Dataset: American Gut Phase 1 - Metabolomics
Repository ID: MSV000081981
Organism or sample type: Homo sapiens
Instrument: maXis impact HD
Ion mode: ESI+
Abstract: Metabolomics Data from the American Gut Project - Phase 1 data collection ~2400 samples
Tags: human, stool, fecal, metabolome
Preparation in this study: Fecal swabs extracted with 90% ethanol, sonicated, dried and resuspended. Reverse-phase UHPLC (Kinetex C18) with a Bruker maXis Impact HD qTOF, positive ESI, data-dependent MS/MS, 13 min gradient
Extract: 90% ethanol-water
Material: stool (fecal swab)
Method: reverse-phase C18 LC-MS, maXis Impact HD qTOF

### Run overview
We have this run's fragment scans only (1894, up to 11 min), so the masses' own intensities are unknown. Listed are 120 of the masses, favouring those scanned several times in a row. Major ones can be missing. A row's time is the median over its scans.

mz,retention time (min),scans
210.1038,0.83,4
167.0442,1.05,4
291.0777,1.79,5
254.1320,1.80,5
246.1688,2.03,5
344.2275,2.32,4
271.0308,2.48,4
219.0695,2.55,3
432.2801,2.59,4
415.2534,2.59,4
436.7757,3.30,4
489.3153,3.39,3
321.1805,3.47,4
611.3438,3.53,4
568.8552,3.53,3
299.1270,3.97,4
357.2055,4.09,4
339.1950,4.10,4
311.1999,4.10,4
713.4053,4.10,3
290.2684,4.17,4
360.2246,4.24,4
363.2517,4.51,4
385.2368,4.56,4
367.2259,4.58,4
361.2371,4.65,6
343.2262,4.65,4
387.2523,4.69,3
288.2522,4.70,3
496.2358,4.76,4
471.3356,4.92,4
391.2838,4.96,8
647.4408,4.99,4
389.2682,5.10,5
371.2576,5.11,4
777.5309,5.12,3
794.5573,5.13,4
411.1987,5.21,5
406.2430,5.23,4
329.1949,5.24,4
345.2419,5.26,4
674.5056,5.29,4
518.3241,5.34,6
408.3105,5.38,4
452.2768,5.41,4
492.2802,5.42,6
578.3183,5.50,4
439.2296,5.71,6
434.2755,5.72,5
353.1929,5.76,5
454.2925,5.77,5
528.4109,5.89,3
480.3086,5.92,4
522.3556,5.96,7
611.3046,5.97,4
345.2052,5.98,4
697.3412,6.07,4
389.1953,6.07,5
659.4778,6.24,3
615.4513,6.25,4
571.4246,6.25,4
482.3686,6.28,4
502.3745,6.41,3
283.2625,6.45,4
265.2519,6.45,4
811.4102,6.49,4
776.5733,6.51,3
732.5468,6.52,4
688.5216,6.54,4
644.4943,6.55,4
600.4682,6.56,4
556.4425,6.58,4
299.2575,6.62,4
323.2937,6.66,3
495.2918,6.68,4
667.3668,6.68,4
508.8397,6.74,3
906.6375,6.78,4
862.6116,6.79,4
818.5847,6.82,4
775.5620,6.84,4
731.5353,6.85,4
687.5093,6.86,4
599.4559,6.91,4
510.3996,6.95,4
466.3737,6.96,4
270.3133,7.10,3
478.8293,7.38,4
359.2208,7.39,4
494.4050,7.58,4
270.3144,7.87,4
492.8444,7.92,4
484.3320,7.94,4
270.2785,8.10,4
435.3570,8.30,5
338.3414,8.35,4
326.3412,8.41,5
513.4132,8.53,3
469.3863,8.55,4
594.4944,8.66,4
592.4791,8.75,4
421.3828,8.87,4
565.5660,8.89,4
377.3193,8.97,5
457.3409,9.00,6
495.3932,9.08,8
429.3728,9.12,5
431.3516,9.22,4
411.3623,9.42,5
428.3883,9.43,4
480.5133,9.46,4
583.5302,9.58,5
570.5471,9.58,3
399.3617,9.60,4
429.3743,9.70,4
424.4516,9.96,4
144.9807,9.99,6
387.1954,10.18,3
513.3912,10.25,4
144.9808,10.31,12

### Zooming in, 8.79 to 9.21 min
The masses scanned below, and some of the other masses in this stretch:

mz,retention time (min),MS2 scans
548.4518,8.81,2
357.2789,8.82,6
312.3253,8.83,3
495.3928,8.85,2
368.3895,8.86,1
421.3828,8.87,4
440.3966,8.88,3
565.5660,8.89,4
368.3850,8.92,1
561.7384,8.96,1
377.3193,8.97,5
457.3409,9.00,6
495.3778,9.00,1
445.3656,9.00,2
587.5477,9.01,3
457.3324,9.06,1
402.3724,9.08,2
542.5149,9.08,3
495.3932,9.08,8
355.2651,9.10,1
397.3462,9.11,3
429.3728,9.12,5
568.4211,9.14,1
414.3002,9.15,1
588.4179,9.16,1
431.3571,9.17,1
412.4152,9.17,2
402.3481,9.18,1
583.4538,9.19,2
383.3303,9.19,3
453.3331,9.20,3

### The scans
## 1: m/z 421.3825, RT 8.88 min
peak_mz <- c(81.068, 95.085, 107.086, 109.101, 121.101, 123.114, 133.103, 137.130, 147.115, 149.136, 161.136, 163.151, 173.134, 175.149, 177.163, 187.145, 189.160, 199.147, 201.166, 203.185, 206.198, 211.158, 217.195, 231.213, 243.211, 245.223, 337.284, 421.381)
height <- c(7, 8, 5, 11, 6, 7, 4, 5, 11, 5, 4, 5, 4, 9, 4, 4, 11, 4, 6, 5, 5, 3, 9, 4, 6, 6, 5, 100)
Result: Best ion formula, uncertain: C31H49+. A better scan would help confirm this.

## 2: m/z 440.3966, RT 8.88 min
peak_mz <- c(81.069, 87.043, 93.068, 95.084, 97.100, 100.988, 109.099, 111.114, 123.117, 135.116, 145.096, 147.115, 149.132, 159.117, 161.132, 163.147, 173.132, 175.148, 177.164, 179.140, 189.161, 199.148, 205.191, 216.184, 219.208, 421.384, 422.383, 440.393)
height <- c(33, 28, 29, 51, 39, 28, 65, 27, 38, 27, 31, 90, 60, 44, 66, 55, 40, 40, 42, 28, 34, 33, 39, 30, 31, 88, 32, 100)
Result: Composition C31H51O+; not identified further. What was isolated is the M+1 isotope of that ion.

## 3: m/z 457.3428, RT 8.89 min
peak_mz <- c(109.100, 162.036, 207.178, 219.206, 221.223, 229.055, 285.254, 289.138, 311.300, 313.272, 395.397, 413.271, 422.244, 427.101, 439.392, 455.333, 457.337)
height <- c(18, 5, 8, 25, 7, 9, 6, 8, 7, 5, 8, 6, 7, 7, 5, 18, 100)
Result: Best ion formula, uncertain: C28H45N2O3+.

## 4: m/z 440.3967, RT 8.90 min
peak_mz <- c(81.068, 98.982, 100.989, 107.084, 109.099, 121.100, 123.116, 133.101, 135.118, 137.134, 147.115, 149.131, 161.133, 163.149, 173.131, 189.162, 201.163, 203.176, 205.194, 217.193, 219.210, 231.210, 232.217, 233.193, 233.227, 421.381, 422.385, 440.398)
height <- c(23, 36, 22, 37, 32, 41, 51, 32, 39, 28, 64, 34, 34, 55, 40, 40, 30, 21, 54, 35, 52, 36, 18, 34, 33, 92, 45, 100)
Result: Best ion formula, uncertain: C31H51O+. What was isolated is the M+1 isotope of that ion.

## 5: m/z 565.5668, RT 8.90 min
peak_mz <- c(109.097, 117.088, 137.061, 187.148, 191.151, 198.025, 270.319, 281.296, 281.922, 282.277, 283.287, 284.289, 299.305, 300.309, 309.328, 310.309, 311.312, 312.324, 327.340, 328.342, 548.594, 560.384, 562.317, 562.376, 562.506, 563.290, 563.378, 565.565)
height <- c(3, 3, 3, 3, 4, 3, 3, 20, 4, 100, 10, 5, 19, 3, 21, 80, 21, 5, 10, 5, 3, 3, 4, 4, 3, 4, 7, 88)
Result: Likely N-[2-(hexadecanoylamino)ethyl]octadecanamide, CCCCCCCCCCCCCCCCCC(=O)NCCNC(=O)CCCCCCCCCCCCCCC or a close isomer (C36H72N2O2, [M+H]+). A better scan would help confirm this. (p = 0.74).
Peak assignments:
  282.277 C18H36NO+
  299.305 C18H39N2O+
  310.309 C20H40NO+
  312.324 C20H42NO+
  565.565 C36H73N2O2+ (precursor)

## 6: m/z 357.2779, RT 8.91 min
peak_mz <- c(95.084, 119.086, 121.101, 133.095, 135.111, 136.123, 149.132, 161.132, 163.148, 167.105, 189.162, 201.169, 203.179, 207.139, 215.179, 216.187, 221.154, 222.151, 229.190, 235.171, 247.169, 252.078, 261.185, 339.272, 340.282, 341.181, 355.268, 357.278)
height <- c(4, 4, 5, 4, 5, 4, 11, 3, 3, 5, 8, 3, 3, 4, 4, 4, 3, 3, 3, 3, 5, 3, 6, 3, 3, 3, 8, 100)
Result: Best ion formula, uncertain: C24H37O2+.

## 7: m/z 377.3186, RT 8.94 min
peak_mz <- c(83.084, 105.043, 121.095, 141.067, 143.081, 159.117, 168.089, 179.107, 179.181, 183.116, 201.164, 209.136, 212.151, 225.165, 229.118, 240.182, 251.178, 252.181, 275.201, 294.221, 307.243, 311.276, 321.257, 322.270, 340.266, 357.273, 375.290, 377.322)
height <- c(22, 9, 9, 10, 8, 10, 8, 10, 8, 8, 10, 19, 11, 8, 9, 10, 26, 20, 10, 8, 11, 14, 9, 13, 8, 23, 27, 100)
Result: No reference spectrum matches. Formula: undetermined. Fragments with one fitting formula: 143.081 C6H11N2O2+, 83.084 C6H11+.

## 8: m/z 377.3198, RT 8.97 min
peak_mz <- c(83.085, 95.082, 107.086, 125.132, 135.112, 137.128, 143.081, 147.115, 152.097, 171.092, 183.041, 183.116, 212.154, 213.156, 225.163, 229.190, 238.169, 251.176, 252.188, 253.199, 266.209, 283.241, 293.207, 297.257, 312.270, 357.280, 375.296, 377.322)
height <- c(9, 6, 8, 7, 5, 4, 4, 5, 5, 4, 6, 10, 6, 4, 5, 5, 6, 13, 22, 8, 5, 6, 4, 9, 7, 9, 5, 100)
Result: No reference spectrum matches. Formula: undetermined. Fragments with one fitting formula: 147.115 C11H15+, 143.081 C6H11N2O2+, 135.112 C5H15N2O2+, 125.132 C9H17+, 83.085 C6H11+.

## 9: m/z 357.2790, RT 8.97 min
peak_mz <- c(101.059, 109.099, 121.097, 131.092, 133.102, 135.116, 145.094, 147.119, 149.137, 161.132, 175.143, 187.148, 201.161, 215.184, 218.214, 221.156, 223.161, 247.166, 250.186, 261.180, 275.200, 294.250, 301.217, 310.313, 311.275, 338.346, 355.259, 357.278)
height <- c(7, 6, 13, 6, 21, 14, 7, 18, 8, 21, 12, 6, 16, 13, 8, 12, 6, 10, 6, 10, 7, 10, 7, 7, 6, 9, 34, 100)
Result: Composition C24H37O2+; not identified further.

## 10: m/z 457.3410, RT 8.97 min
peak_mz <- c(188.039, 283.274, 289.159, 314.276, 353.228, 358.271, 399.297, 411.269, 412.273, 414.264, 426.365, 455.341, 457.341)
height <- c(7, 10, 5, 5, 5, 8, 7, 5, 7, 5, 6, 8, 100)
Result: Best ion formula, uncertain: C28H45N2O3+. A better scan would help confirm this.

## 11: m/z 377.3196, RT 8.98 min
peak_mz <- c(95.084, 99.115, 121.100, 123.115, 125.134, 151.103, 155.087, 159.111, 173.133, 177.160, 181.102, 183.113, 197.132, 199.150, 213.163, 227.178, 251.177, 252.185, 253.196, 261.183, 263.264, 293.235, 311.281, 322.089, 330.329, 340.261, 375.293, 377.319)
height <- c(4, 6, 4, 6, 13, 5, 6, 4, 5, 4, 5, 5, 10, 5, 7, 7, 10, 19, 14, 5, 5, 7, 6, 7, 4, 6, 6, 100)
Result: Composition C28H41+; not identified further. A better scan would help confirm this.

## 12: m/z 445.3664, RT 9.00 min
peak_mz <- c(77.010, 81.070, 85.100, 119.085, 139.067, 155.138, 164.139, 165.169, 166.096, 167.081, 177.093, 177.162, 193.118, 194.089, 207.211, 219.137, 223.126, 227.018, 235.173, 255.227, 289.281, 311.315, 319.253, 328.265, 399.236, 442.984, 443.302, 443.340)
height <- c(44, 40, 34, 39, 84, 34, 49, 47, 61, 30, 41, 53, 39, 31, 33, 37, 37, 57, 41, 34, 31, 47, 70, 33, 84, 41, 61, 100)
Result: Best ion formula, uncertain: C29H49O3+. A better scan would help confirm this.

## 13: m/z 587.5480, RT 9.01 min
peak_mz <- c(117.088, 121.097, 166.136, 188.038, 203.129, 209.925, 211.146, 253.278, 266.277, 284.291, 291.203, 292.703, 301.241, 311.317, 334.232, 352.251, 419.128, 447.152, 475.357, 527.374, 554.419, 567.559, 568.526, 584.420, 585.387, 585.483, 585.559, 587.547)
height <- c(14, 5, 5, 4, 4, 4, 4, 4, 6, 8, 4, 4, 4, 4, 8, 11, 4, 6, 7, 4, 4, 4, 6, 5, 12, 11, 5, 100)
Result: Best ion formula, uncertain: C36H72N2NaO2+. This ion alone may not settle the call.

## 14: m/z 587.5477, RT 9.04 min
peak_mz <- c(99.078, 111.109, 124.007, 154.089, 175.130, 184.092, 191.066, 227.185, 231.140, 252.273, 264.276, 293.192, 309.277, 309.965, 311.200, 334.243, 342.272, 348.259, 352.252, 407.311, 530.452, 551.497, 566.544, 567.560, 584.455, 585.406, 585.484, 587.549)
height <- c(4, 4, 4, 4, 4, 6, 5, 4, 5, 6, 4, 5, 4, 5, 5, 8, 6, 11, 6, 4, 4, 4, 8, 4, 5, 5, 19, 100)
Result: Best ion formula, uncertain: C36H72N2NaO2+. This ion alone may not settle the call.

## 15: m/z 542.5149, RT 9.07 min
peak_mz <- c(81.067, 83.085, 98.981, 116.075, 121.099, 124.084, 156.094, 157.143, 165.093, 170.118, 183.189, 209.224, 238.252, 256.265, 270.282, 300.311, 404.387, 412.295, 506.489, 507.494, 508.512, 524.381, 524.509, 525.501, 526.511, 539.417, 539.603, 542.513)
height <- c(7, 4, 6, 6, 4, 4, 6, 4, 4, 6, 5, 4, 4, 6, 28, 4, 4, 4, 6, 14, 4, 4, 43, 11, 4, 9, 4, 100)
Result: Best ion formula, uncertain: C33H68NO4+.

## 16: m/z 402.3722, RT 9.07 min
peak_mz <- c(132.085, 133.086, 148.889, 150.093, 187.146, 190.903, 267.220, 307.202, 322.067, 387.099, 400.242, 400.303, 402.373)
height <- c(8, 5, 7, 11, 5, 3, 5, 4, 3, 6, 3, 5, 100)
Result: Best ion formula, uncertain: C27H48NO+. A better scan would help confirm this.

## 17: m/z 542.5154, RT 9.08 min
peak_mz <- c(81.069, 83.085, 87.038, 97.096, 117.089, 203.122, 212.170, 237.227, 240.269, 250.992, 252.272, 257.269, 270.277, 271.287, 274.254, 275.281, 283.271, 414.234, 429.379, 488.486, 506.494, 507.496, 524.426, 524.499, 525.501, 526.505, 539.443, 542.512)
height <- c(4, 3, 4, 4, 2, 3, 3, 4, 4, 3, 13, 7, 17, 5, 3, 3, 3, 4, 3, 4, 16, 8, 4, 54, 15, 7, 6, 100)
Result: C33H68NO4+; most likely C33H67NO4 as [M+H]+. No structure assigned. A better scan would help confirm this. (p = 0.81).
Peak assignments:
  81.069 C6H9+
  83.085 C6H11+
  270.277 C17H36NO+
  524.499 C33H66NO3+ (loss of H2O)
  542.512 C33H68NO4+ (precursor)

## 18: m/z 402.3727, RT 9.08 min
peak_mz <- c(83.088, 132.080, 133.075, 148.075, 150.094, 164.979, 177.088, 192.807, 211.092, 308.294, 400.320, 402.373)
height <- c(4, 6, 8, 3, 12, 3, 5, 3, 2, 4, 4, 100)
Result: Best ion formula, uncertain: C27H48NO+. A better scan would help confirm this.

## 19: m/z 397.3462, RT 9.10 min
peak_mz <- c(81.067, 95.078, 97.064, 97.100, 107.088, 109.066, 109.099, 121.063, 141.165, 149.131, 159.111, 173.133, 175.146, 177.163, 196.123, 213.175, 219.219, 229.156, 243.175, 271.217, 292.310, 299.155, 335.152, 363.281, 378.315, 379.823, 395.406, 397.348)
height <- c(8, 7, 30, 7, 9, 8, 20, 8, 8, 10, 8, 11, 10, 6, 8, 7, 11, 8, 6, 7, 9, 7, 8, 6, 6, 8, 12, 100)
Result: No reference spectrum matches. Formula: undetermined. Fragments with one fitting formula: 149.131 C11H17+, 97.100 C7H13+.

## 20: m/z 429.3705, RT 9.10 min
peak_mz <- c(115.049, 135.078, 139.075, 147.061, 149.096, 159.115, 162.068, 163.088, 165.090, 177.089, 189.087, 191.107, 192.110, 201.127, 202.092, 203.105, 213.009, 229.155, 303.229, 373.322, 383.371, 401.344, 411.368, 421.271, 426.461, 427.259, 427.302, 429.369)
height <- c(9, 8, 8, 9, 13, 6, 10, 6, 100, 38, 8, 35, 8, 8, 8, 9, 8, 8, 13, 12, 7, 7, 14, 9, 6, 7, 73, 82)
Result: Composition C29H49O2+; not identified further. A better scan would help confirm this. (p = 0.97).
Peak assignments:
  139.075 C8H11O2+
  159.115 C12H15+
  165.090 C10H13O2+
  177.089 C11H13O2+
  201.127 C14H17O+
  203.105 C13H15O2+
  303.229 C20H31O2+
  429.369 C29H49O2+ (precursor)

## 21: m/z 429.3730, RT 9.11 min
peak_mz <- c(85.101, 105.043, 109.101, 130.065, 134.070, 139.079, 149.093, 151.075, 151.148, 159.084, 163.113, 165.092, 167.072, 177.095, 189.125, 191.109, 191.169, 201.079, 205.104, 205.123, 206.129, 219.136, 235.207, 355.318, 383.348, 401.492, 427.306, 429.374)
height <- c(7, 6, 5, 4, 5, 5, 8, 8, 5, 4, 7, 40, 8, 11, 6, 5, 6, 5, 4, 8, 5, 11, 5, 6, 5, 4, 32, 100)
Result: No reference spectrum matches. Formula: undetermined. Fragments with one fitting formula: 151.148 C11H19+, 134.070 C7H8N3+, 130.065 C9H8N+, 109.101 C8H13+, 85.101 C6H13+.

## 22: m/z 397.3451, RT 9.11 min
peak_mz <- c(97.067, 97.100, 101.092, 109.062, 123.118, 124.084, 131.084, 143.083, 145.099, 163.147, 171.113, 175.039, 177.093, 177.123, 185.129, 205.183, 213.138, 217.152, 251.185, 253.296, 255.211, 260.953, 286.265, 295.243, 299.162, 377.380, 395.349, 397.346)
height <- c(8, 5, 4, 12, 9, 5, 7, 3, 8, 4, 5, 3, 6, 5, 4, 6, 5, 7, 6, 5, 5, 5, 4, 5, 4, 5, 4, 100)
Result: Composition C28H45O+; not identified further. A better scan would help confirm this.

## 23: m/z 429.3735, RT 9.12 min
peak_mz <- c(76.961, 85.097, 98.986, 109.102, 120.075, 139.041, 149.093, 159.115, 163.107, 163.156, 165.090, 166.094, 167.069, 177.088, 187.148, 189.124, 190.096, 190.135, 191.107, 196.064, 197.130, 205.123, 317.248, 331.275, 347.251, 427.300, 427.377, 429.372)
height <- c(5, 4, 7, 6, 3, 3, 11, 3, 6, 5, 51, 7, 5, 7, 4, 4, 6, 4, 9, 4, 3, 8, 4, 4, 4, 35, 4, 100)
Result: Composition C29H49O2+; not identified further.

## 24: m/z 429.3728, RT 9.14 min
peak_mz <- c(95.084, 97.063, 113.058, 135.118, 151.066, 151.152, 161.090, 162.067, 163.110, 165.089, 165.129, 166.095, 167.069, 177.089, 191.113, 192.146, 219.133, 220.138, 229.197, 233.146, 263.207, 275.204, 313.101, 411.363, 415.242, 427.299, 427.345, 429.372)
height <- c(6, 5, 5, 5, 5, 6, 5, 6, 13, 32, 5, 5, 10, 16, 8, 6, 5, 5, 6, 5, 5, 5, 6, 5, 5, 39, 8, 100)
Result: Best ion formula, uncertain: C29H49O2+.

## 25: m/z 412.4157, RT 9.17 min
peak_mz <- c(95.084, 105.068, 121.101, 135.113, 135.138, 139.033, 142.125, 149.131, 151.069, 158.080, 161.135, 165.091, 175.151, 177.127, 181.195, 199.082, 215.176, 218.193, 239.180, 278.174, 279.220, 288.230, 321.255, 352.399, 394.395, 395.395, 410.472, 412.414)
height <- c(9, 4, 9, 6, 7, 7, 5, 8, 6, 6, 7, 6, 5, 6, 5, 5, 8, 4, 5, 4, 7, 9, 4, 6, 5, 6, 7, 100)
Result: Best ion formula, uncertain: C26H54NO2+. A better scan would help confirm this.

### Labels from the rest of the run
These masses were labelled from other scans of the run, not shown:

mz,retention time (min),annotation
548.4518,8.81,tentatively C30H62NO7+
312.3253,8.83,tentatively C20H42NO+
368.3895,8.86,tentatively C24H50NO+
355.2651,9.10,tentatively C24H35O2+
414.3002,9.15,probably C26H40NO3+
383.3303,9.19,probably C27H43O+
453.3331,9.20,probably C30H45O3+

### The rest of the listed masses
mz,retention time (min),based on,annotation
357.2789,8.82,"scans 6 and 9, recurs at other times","tentatively C24H37O2+ (perhaps background, or a peak's tail)"
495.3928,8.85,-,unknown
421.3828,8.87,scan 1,tentatively C31H49+
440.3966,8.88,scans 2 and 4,perhaps an isotope peak of C31H51O+
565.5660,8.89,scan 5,"likely N-[2-(hexadecanoylamino)ethyl]octadecanamide or an isomer, C36H72N2O2 [M+H]+, usually a lab contaminant"
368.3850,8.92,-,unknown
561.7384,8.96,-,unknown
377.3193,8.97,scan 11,probably C28H41+
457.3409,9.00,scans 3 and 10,tentatively C28H45N2O3+
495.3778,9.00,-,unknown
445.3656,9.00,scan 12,tentatively C29H49O3+
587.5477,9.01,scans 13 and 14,tentatively C36H72N2NaO2+
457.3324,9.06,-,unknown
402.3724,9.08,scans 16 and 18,tentatively C27H48NO+
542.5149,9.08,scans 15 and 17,probably C33H67NO4 [M+H]+
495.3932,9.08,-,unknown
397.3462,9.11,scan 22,probably C28H45O+
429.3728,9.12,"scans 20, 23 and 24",probably C29H49O2+
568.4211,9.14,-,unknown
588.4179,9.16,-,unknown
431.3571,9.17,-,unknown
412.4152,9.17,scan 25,tentatively C26H54NO2+
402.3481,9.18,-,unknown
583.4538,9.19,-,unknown